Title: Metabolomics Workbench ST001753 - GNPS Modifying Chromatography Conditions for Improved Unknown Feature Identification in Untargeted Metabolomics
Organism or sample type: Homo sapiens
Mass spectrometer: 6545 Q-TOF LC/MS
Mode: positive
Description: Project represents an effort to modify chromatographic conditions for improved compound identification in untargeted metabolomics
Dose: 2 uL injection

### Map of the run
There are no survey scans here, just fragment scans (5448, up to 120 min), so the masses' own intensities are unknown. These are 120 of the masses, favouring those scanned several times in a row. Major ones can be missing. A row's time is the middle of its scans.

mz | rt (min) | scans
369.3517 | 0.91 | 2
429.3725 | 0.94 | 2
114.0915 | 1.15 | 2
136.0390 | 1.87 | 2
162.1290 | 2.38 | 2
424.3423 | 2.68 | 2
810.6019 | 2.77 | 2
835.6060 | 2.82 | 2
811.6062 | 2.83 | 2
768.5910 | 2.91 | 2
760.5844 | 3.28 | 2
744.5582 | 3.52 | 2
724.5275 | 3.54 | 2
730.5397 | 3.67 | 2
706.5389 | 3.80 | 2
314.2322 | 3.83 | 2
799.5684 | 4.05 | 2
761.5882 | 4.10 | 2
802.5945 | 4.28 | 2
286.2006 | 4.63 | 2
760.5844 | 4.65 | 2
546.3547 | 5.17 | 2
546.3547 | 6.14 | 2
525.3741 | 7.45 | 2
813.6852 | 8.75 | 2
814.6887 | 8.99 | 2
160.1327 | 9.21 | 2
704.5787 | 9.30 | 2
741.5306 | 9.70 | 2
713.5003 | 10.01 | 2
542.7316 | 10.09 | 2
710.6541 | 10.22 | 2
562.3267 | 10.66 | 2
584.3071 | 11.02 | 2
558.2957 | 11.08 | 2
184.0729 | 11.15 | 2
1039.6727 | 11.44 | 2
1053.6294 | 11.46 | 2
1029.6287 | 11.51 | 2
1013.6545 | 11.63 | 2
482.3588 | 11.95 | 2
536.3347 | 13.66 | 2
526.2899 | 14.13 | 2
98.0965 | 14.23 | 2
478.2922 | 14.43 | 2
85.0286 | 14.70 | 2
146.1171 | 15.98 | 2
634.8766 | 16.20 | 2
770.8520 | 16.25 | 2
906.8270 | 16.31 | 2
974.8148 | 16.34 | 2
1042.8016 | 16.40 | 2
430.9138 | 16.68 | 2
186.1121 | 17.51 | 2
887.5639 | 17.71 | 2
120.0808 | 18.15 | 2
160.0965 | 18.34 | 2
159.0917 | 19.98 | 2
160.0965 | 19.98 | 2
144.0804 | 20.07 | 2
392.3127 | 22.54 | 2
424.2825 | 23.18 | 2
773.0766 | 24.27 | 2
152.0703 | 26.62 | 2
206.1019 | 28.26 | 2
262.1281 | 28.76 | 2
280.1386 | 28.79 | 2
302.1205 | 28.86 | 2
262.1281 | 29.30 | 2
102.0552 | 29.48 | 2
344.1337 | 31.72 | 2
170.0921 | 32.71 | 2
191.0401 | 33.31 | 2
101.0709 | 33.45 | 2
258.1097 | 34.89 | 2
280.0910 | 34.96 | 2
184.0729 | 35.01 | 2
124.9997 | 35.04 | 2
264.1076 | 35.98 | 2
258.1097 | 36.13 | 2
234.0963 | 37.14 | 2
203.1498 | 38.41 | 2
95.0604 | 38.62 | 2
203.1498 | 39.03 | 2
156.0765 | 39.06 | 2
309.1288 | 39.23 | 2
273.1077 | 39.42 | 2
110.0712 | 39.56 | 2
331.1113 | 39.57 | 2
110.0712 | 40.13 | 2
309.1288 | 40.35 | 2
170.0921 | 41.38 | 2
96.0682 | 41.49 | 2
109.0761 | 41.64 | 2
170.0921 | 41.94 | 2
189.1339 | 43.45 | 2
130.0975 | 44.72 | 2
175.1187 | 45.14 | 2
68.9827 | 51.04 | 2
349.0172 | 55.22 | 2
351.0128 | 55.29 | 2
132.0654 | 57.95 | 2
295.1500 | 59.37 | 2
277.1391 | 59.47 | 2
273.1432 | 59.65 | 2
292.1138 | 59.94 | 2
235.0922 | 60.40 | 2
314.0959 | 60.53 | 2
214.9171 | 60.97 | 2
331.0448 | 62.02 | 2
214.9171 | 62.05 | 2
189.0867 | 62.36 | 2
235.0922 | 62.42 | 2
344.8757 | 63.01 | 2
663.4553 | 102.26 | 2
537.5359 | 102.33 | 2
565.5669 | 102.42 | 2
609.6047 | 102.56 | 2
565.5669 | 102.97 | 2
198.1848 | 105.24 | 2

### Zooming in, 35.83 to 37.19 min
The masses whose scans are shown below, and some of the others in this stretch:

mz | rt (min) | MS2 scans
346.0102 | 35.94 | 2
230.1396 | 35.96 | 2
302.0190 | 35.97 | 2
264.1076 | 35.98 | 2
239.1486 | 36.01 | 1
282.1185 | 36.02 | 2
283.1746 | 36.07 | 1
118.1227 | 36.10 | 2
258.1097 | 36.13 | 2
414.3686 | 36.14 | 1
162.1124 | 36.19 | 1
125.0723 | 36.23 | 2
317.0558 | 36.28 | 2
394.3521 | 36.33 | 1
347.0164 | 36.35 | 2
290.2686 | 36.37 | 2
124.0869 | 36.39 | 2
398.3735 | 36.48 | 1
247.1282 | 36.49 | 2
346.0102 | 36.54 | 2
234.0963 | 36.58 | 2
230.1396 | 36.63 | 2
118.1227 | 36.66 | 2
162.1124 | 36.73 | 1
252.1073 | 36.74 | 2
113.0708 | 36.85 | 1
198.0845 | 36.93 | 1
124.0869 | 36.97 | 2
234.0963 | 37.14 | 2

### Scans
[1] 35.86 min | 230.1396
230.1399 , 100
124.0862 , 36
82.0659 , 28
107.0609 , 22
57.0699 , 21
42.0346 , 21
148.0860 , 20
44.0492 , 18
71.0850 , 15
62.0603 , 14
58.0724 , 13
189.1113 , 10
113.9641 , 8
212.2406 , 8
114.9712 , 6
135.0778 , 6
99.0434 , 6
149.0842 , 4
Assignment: Composition C12H16N5+; not identified further. Estimated probability 0.94. Likely class: Diazines.
Assigned peaks: 42.0346 C2H4N+ loss of C10H12N4; 44.0492 C2H6N+ loss of C10H10N4; 57.0699 C4H9+ loss of C8H7N5; 71.0850 C5H11+ loss of C7H5N5; 82.0659 C5H8N+ loss of C7H8N4; 107.0609 C6H7N2+ loss of C6H9N3; 124.0862 C6H10N3+ loss of C6H6N2; 148.0860 C8H10N3+ loss of C4H6N2; 230.1399 C12H16N5+ precursor

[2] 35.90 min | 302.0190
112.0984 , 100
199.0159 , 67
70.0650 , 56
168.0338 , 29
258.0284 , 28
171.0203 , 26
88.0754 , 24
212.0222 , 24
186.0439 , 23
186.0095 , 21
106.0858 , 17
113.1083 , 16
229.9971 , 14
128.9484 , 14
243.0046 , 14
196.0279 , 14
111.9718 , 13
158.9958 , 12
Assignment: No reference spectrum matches. Formula: undetermined. Mass differences fit CO2 to 258.0284. Small ions: 88.0754 C4H10NO+, 70.0650 C4H8N+. Often a marker: 70.0650 (proline immonium); isomers are possible.

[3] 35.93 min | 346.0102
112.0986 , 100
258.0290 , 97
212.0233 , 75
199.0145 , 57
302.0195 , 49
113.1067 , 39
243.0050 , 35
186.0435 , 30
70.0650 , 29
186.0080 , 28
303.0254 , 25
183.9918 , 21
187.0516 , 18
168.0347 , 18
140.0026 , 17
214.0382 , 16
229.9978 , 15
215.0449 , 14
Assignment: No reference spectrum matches. Formula: undetermined. Mass differences fit CO2 to 302.0195. Small ions: 113.1067 C6H13N2+, 70.0650 C4H8N+. Often a marker: 70.0650 (proline immonium); isomers are possible.

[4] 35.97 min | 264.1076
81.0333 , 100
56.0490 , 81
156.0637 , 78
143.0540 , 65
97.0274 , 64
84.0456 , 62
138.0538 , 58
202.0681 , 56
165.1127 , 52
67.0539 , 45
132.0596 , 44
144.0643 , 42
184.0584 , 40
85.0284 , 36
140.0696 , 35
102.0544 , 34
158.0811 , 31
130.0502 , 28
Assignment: Ion formula probably C10H18NO7+. Estimated probability 0.55.
Structure candidates, most likely first: C=C(C)C(=O)NOC1C(O)C(O)OC(CO)C1O as [M+H]+ 0.05; CC(OCC1OC(O)C(O)C(O)C1O)C(N)C(=O)O as [M+H-H2O]+ 0.03; O=C1CC(OC2OC(CO)C(O)C(O)C2O)CN1 as [M+H]+ 0.03; something else 0.89
Assigned peaks: 56.0490 C3H6N+; 67.0539 C5H7+ loss of C5H11NO7; 81.0333 C5H5O+ loss of C5H13NO6; 85.0284 C4H5O2+ loss of C6H13NO5; 97.0274 C5H5O2+ loss of C5H13NO5; 102.0544 C4H8NO2+ loss of C6H10O5; 130.0502 C5H8NO3+ loss of C5H10O4; 138.0538 C7H8NO2+; 140.0696 C7H10NO2+ loss of C3H8O5; 144.0643 C6H10NO3+ loss of C4H8O4; 158.0811 C7H12NO3+ loss of C3H6O4; 165.1127 C7H17O4+ loss of C3HNO3

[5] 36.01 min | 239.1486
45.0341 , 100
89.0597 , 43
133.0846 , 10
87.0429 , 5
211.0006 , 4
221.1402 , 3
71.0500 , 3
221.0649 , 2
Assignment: Likely pentaethylene glycol, OCCOCCOCCOCCOCCO or a close isomer (C10H22O6, [M+H]+). Estimated probability 0.80. Likely class: Organooxygen compounds.
Structure candidates for C10H22O6 [M+H]+, most likely first: pentaethylene glycol, OCCOCCOCCOCCOCCO 0.38; something else 0.62
Assigned peaks: 45.0341 C2H5O+ loss of C8H18O5; 87.0429 C4H7O2+; 89.0597 C4H9O2+ loss of C6H14O4

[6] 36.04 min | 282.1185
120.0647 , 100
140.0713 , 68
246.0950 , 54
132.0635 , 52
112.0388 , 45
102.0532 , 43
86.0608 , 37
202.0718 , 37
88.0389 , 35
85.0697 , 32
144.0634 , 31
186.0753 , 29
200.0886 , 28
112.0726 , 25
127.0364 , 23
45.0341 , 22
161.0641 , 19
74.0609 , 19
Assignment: Ion formula probably C10H20NO8+. This scan alone may not settle the call. Estimated probability 0.79.
Assigned peaks: 45.0341 C2H5O+; 86.0608 C4H8NO+ loss of C6H12O7; 88.0389 C3H6NO2+ loss of C7H14O6; 112.0388 C5H6NO2+; 120.0647 C4H10NO3+ loss of C6H10O5; 140.0713 C7H10NO2+; 186.0753 C8H12NO4+; 202.0718 C8H12NO5+

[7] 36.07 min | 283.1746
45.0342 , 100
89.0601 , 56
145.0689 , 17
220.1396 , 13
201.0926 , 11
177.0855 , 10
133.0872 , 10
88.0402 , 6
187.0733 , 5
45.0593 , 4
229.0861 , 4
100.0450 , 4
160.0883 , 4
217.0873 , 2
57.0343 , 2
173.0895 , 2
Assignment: [M+H]+ of C12H26O7, probably Hexaethylene glycol, OCCOCCOCCOCCOCCOCCO. Estimated probability 0.81. Likely class: Organooxygen compounds. This scan alone may not settle the call.
Structure candidates for C12H26O7 [M+H]+, most likely first: Hexaethylene glycol, OCCOCCOCCOCCOCCOCCO 0.81; something else 0.19
Assigned peaks: 45.0342 C2H5O+; 89.0601 C4H9O2+ loss of C8H18O5

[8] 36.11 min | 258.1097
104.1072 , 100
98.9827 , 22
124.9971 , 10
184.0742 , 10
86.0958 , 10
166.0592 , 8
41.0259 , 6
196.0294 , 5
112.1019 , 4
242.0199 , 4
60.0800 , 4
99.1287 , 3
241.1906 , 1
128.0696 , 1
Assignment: [M+H]+ of Glycero-3-phosphocholine (C8H20NO6P); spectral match. C[N+](C)(C)CCOP(=O)([O-])OCC(O)CO Isomers are not excluded. Belongs to Lipids and lipid-like molecules / Glycerophospholipids.
Assigned peaks: 86.0958 C5H12N+ loss of C3H9O6P; 104.1072 C5H14NO+ loss of C3H7O5P

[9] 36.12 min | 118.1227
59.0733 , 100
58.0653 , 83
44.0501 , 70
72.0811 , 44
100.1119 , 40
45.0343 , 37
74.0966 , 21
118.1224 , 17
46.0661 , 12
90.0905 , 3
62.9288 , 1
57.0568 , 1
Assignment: [M+H]+ of C6H15NO, probably N,N-Diethylethanolamine, CCN(CC)CCO. Estimated probability 0.80. Likely class: Organonitrogen compounds.
Structure candidates for C6H15NO [M+H]+, most likely first: N,N-Diethylethanolamine, CCN(CC)CCO 0.80; something else 0.20
Assigned peaks: 44.0501 C2H6N+ loss of C4H10O; 45.0343 C2H5O+ loss of C4H11N; 58.0653 C3H8N+ loss of C3H8O; 72.0811 C4H10N+ loss of C2H6O; 74.0966 C4H12N+ loss of C2H4O; 100.1119 C6H14N+ loss of H2O; 118.1224 C6H16NO+ precursor

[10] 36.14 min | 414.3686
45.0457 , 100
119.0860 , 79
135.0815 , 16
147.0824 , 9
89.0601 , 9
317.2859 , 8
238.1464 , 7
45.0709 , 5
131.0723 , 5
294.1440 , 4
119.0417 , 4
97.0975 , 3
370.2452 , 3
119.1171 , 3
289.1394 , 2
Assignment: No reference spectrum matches. Formula: undetermined. Small ions: 119.0860 C9H11+, 89.0601 C4H9O2+.

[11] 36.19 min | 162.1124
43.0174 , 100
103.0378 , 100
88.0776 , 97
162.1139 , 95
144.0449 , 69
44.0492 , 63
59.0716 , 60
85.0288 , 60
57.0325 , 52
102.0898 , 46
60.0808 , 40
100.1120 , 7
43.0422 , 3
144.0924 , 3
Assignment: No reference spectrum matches. Formula: undetermined. Mass differences fit C3H9N to 103.0378. Small ions: 103.0378 C4H7O3+, 100.1120 C6H14N+, 60.0808 C3H10N+, 57.0325 C3H5O+, 44.0492 C2H6N+, 43.0174 C2H3O+.

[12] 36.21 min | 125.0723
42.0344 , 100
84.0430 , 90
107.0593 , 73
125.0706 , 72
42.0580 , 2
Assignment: Composition C6H9N2O+; not identified further. Estimated probability 0.92.
Assigned peaks: 42.0344 C2H4N+ loss of C4H5NO; 107.0593 C6H7N2+ loss of H2O; 125.0706 C6H9N2O+ precursor

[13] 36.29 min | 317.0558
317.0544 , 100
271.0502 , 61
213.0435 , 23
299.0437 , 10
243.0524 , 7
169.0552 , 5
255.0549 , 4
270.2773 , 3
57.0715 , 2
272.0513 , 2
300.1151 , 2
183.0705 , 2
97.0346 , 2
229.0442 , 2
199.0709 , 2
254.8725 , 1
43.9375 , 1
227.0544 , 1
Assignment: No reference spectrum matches. Candidate ion formulas, none certain: C10H13N4O6S+, score 0.14. Mass differences fit H2O to 299.0437, CH2O2 to 271.0502.

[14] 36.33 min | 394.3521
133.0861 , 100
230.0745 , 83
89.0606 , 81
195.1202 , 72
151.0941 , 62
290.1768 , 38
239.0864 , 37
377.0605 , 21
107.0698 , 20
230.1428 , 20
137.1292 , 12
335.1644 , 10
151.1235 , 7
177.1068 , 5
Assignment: Ion formula probably C21H48NO5+. The call may need more than this one scan. Much of the strong signal is not assigned to this ion.

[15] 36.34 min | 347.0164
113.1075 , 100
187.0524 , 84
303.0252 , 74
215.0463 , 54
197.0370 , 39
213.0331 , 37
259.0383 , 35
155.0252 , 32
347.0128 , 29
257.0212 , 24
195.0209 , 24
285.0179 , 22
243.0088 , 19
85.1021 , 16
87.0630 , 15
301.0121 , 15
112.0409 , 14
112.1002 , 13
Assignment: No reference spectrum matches. Formula: undetermined. Mass differences fit CO2 to 303.0252. Small ions: 113.1075 C6H13N2+.

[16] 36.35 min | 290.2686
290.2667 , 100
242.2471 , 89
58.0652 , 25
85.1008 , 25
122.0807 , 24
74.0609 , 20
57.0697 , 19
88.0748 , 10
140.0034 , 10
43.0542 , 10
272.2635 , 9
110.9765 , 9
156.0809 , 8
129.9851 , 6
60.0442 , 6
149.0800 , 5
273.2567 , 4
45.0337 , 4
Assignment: [M+H]+ of C16H35NO3; a weak lead is N,N-bis(2-hydroxyethyl)dodecan-1-amine oxide, CCCCCCCCCCCC[N+]([O-])(CCO)CCO or something close to it. Estimated probability 0.51. Likely class: Organonitrogen compounds.
Assigned peaks: 43.0542 C3H7+; 45.0337 C2H5O+; 57.0697 C4H9+; 58.0652 C3H8N+; 60.0442 C2H6NO+; 85.1008 C6H13+; 88.0748 C4H10NO+; 122.0807 C4H12NO3+ loss of C12H24; 242.2471 C15H32NO+ loss of CH4O2; 290.2667 C16H36NO3+ precursor

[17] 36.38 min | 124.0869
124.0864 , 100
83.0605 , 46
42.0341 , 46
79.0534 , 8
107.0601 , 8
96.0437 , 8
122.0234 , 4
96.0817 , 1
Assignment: Composition C6H10N3+; not identified further. Estimated probability 1.00.
Assigned peaks: 42.0341 C2H4N+ loss of C4H6N2; 83.0605 C4H7N2+ loss of C2H3N; 107.0601 C6H7N2+ loss of NH3; 124.0864 C6H10N3+ precursor

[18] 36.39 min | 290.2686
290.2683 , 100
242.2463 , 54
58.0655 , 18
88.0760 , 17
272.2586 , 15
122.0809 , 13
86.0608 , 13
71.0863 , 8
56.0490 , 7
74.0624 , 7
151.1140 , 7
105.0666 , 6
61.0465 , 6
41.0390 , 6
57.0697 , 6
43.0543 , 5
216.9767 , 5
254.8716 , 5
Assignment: Ion C16H36NO3+, likely [M+H]+ of C16H35NO3; structure open. Estimated probability 0.72.
Assigned peaks: 41.0390 C3H5+; 43.0543 C3H7+; 56.0490 C3H6N+; 57.0697 C4H9+; 58.0655 C3H8N+; 71.0863 C5H11+; 86.0608 C4H8NO+; 88.0760 C4H10NO+; 122.0809 C4H12NO3+ loss of C12H24; 242.2463 C15H32NO+ loss of CH4O2; 272.2586 C16H34NO2+ loss of H2O; 290.2683 C16H36NO3+ precursor

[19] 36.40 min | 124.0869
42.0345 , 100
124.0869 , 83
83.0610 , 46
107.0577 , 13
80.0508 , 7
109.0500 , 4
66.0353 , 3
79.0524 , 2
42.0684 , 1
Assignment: Composition C6H10N3+; not identified further. Estimated probability 1.00.
Assigned peaks: 42.0345 C2H4N+ loss of C4H6N2; 83.0610 C4H7N2+ loss of C2H3N; 124.0869 C6H10N3+ precursor

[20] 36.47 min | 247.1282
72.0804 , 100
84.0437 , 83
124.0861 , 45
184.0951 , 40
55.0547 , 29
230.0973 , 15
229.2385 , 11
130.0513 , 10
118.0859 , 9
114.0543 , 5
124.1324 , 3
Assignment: Ion C10H19N2O5+, likely [M+H]+ of C10H18N2O5; structure open. Estimated probability 0.97. Likely class: Carboxylic acids and derivatives.
Structure candidates for C10H18N2O5 [M+H]+, most likely first: gamma-glutamylvaline, CC(C)C(NC(=O)CCC(N)C(=O)O)C(=O)O 0.46; 2-amino-5-[[(1S)-1-carboxybutyl]amino]-5-oxopentanoic acid, CCCC(NC(=O)CCC(N)C(=O)O)C(=O)O 0.08; H-glu-val-oh, CC(C)C(NC(=O)C(N)CCC(=O)O)C(=O)O 0.04; something else 0.42
Assigned peaks: 55.0547 C4H7+ loss of C6H12N2O5; 72.0804 C4H10N+ loss of C6H9NO5; 84.0437 C4H6NO+ loss of C6H13NO4; 114.0543 C5H8NO2+ loss of C5H11NO3; 118.0859 C5H12NO2+ loss of C5H7NO3

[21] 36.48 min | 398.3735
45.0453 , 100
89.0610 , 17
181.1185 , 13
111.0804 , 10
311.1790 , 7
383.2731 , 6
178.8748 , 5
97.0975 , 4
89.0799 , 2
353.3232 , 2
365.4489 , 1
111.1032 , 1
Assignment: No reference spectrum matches. Candidate ion formulas, none certain: C23H48N3O2+, score 0.17.

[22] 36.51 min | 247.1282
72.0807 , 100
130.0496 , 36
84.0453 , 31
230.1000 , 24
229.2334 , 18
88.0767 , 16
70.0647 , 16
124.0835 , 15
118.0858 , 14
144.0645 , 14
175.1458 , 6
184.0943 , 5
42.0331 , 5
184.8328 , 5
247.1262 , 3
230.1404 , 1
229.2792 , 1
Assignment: Ion C10H19N2O5+, likely [M+H]+ of C10H18N2O5; structure open. Estimated probability 0.92. Likely class: Carboxylic acids and derivatives. This scan alone may not settle the call.
Structure candidates for C10H18N2O5 [M+H]+, most likely first: gamma-glutamylvaline, CC(C)C(NC(=O)CCC(N)C(=O)O)C(=O)O 0.41; 2-amino-5-[[(1S)-1-carboxybutyl]amino]-5-oxopentanoic acid, CCCC(NC(=O)CCC(N)C(=O)O)C(=O)O 0.07; H-glu-val-oh, CC(C)C(NC(=O)C(N)CCC(=O)O)C(=O)O 0.04; something else 0.48
Assigned peaks: 42.0331 C2H4N+; 70.0647 C4H8N+ loss of C6H11NO5; 72.0807 C4H10N+ loss of C6H9NO5; 118.0858 C5H12NO2+ loss of C5H7NO3; 130.0496 C5H8NO3+ loss of C5H11NO2; 144.0645 C6H10NO3+ loss of C4H9NO2; 247.1262 C10H19N2O5+ precursor

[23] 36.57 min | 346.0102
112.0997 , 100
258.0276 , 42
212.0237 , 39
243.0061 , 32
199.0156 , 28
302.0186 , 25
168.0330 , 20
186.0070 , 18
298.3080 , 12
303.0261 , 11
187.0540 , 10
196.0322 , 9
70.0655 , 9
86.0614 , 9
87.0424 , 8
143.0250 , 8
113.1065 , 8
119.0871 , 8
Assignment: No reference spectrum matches. Formula: undetermined. Mass differences fit CO2 to 302.0186. Small ions: 113.1065 C6H13N2+, 70.0655 C4H8N+.

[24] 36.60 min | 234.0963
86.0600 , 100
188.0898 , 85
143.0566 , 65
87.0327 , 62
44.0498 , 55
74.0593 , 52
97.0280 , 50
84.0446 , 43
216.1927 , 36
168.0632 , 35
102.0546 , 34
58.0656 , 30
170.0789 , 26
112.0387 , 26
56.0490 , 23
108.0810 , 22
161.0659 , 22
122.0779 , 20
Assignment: Ion formula probably C9H16NO6+. Estimated probability 0.84.
Assigned peaks: 44.0498 C2H6N+ loss of C7H10O6; 56.0490 C3H6N+ loss of C6H10O6; 58.0656 C3H8N+ loss of C6H8O6; 74.0593 C3H8NO+ loss of C6H8O5; 84.0446 C4H6NO+ loss of C5H10O5; 86.0600 C4H8NO+ loss of C5H8O5; 97.0280 C5H5O2+ loss of C4H11NO4; 102.0546 C4H8NO2+ loss of C5H8O4; 108.0810 C7H10N+ loss of C2H6O6; 112.0387 C5H6NO2+ loss of C4H10O4

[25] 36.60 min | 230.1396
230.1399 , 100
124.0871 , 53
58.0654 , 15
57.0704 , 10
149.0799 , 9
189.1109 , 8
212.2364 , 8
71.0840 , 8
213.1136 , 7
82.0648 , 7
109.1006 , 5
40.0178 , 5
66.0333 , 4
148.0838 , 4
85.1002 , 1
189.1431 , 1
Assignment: Composition C12H16N5+; not identified further. Estimated probability 0.95. Likely class: Diazines. This scan alone may not settle the call.
Assigned peaks: 40.0178 C2H2N+ loss of C10H14N4; 57.0704 C4H9+ loss of C8H7N5; 58.0654 C3H8N+ loss of C9H8N4; 66.0333 C4H4N+ loss of C8H12N4; 82.0648 C5H8N+ loss of C7H8N4; 109.1006 C8H13+ loss of C4H3N5; 124.0871 C6H10N3+ loss of C6H6N2; 213.1136 C12H13N4+ loss of NH3; 230.1399 C12H16N5+ precursor

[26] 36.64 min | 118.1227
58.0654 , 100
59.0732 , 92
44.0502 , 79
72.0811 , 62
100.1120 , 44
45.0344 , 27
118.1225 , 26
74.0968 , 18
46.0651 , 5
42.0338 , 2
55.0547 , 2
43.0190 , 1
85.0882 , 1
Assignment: [M+H]+ of C6H15NO. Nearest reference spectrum N,N-Diethylethanolamine, CCN(CC)CCO; the fit is partial, so an isomer is as likely. (Organic nitrogen compounds / Organonitrogen compounds).
Assigned peaks: 44.0502 C2H6N+ loss of C4H10O; 46.0651 C2H8N+ loss of C4H8O; 58.0654 C3H8N+ loss of C3H8O; 72.0811 C4H10N+ loss of C2H6O; 74.0968 C4H12N+ loss of C2H4O; 100.1120 C6H14N+ loss of H2O; 118.1225 C6H16NO+ precursor

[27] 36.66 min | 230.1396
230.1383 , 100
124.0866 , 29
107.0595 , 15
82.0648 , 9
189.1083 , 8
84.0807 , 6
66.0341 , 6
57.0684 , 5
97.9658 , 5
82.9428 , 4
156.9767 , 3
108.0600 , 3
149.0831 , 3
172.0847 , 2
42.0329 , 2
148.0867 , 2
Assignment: Composition C12H16N5+; not identified further. Estimated probability 0.94. Likely class: Diazines.
Assigned peaks: 42.0329 C2H4N+ loss of C10H12N4; 66.0341 C4H4N+ loss of C8H12N4; 82.0648 C5H8N+ loss of C7H8N4; 84.0807 C5H10N+ loss of C7H6N4; 107.0595 C6H7N2+ loss of C6H9N3; 124.0866 C6H10N3+ loss of C6H6N2; 148.0867 C8H10N3+ loss of C4H6N2; 230.1383 C12H16N5+ precursor

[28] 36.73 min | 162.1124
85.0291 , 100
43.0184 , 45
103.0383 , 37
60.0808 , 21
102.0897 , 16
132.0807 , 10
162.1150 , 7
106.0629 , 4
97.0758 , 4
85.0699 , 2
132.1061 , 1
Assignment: Composition C7H16NO3+; not identified further. Estimated probability 1.00. Likely class: Organonitrogen compounds.
Assigned peaks: 43.0184 C2H3O+ loss of C5H13NO2; 60.0808 C3H10N+ loss of C4H6O3; 85.0291 C4H5O2+; 103.0383 C4H7O3+ loss of C3H9N

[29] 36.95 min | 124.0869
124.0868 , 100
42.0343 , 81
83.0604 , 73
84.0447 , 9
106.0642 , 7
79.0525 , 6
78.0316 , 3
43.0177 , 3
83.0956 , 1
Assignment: Composition C6H10N3+; not identified further. Estimated probability 1.00.
Assigned peaks: 42.0343 C2H4N+ loss of C4H6N2; 83.0604 C4H7N2+ loss of C2H3N; 124.0868 C6H10N3+ precursor

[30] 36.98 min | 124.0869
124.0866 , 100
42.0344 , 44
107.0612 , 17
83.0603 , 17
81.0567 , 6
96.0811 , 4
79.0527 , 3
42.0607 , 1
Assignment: Composition C6H10N3+; not identified further. Estimated probability 1.00.
Assigned peaks: 42.0344 C2H4N+ loss of C4H6N2; 83.0603 C4H7N2+ loss of C2H3N; 124.0866 C6H10N3+ precursor

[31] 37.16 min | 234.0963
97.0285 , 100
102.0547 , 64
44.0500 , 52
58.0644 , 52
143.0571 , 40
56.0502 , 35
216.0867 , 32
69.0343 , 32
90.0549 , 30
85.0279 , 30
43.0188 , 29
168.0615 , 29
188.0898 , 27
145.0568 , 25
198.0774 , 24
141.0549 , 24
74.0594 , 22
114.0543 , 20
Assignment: Composition C9H16NO6+; not identified further. Estimated probability 0.99. Likely class: Carboxylic acids and derivatives.
Assigned peaks: 44.0500 C2H6N+ loss of C7H10O6; 56.0502 C3H6N+ loss of C6H10O6; 58.0644 C3H8N+ loss of C6H8O6; 69.0343 C4H5O+ loss of C5H11NO5; 74.0594 C3H8NO+ loss of C6H8O5; 85.0279 C4H5O2+ loss of C5H11NO4; 90.0549 C3H8NO2+ loss of C6H8O4; 97.0285 C5H5O2+ loss of C4H11NO4; 102.0547 C4H8NO2+ loss of C5H8O4; 114.0543 C5H8NO2+ loss of C4H8O4; 141.0549 C7H9O3+ loss of C2H7NO3; 216.0867 C9H14NO5+ loss of H2O

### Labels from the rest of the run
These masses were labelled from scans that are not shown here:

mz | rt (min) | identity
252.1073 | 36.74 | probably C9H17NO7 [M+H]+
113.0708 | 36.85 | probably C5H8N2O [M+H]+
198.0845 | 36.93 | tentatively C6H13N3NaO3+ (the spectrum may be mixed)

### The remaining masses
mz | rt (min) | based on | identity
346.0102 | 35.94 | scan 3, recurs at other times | unknown (perhaps background, or a peak's tail)
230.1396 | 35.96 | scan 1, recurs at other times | C12H16N5+ (perhaps background, or a peak's tail)
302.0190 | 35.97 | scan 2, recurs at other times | unknown (perhaps background, or a peak's tail)
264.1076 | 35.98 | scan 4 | tentatively C10H18NO7+
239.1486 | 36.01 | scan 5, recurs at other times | likely pentaethylene glycol or an isomer, C10H22O6 [M+H]+, usually a lab contaminant (perhaps background, or a peak's tail)
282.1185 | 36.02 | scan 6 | tentatively C10H20NO8+
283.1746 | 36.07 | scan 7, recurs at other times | likely Hexaethylene glycol, C12H26O7 [M+H]+, usually a lab contaminant (perhaps background, or a peak's tail)
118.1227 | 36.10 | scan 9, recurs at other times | likely N,N-Diethylethanolamine, C6H15NO [M+H]+, usually a lab contaminant (perhaps background, or a peak's tail)
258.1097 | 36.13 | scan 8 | putatively Glycero-3-phosphocholine, C8H20NO6P [M+H]+
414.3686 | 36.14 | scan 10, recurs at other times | unknown (perhaps background, or a peak's tail)
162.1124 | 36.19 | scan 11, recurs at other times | unknown (perhaps background, or a peak's tail)
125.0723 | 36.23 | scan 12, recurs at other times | C6H9N2O+ (perhaps background, or a peak's tail)
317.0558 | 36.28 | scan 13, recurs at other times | unknown (perhaps background, or a peak's tail)
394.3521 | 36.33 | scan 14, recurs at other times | tentatively C21H48NO5+ (the spectrum may be mixed) (perhaps background, or a peak's tail)
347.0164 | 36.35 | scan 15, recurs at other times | unknown (perhaps background, or a peak's tail)
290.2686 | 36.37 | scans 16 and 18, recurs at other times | tentatively N,N-bis(2-hydroxyethyl)dodecan-1-amine oxide or an isomer, C16H35NO3 [M+H]+, usually a lab contaminant (perhaps background, or a peak's tail)
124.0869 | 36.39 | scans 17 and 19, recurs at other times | C6H10N3+ (perhaps background, or a peak's tail)
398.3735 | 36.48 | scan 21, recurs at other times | unknown (perhaps background, or a peak's tail)
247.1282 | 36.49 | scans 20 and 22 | probably C10H18N2O5 [M+H]+
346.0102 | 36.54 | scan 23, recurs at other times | unknown (perhaps background, or a peak's tail)
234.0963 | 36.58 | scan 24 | tentatively C9H16NO6+
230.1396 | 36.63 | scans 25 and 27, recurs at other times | probably C12H16N5+ (perhaps background, or a peak's tail)
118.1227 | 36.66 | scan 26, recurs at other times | tentatively N,N-Diethylethanolamine or an isomer, C6H15NO [M+H]+, usually a lab contaminant (perhaps background, or a peak's tail)
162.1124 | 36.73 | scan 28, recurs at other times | C7H16NO3+ (perhaps background, or a peak's tail)
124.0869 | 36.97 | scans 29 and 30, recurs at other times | C6H10N3+ (perhaps background, or a peak's tail)
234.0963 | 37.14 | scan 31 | C9H16NO6+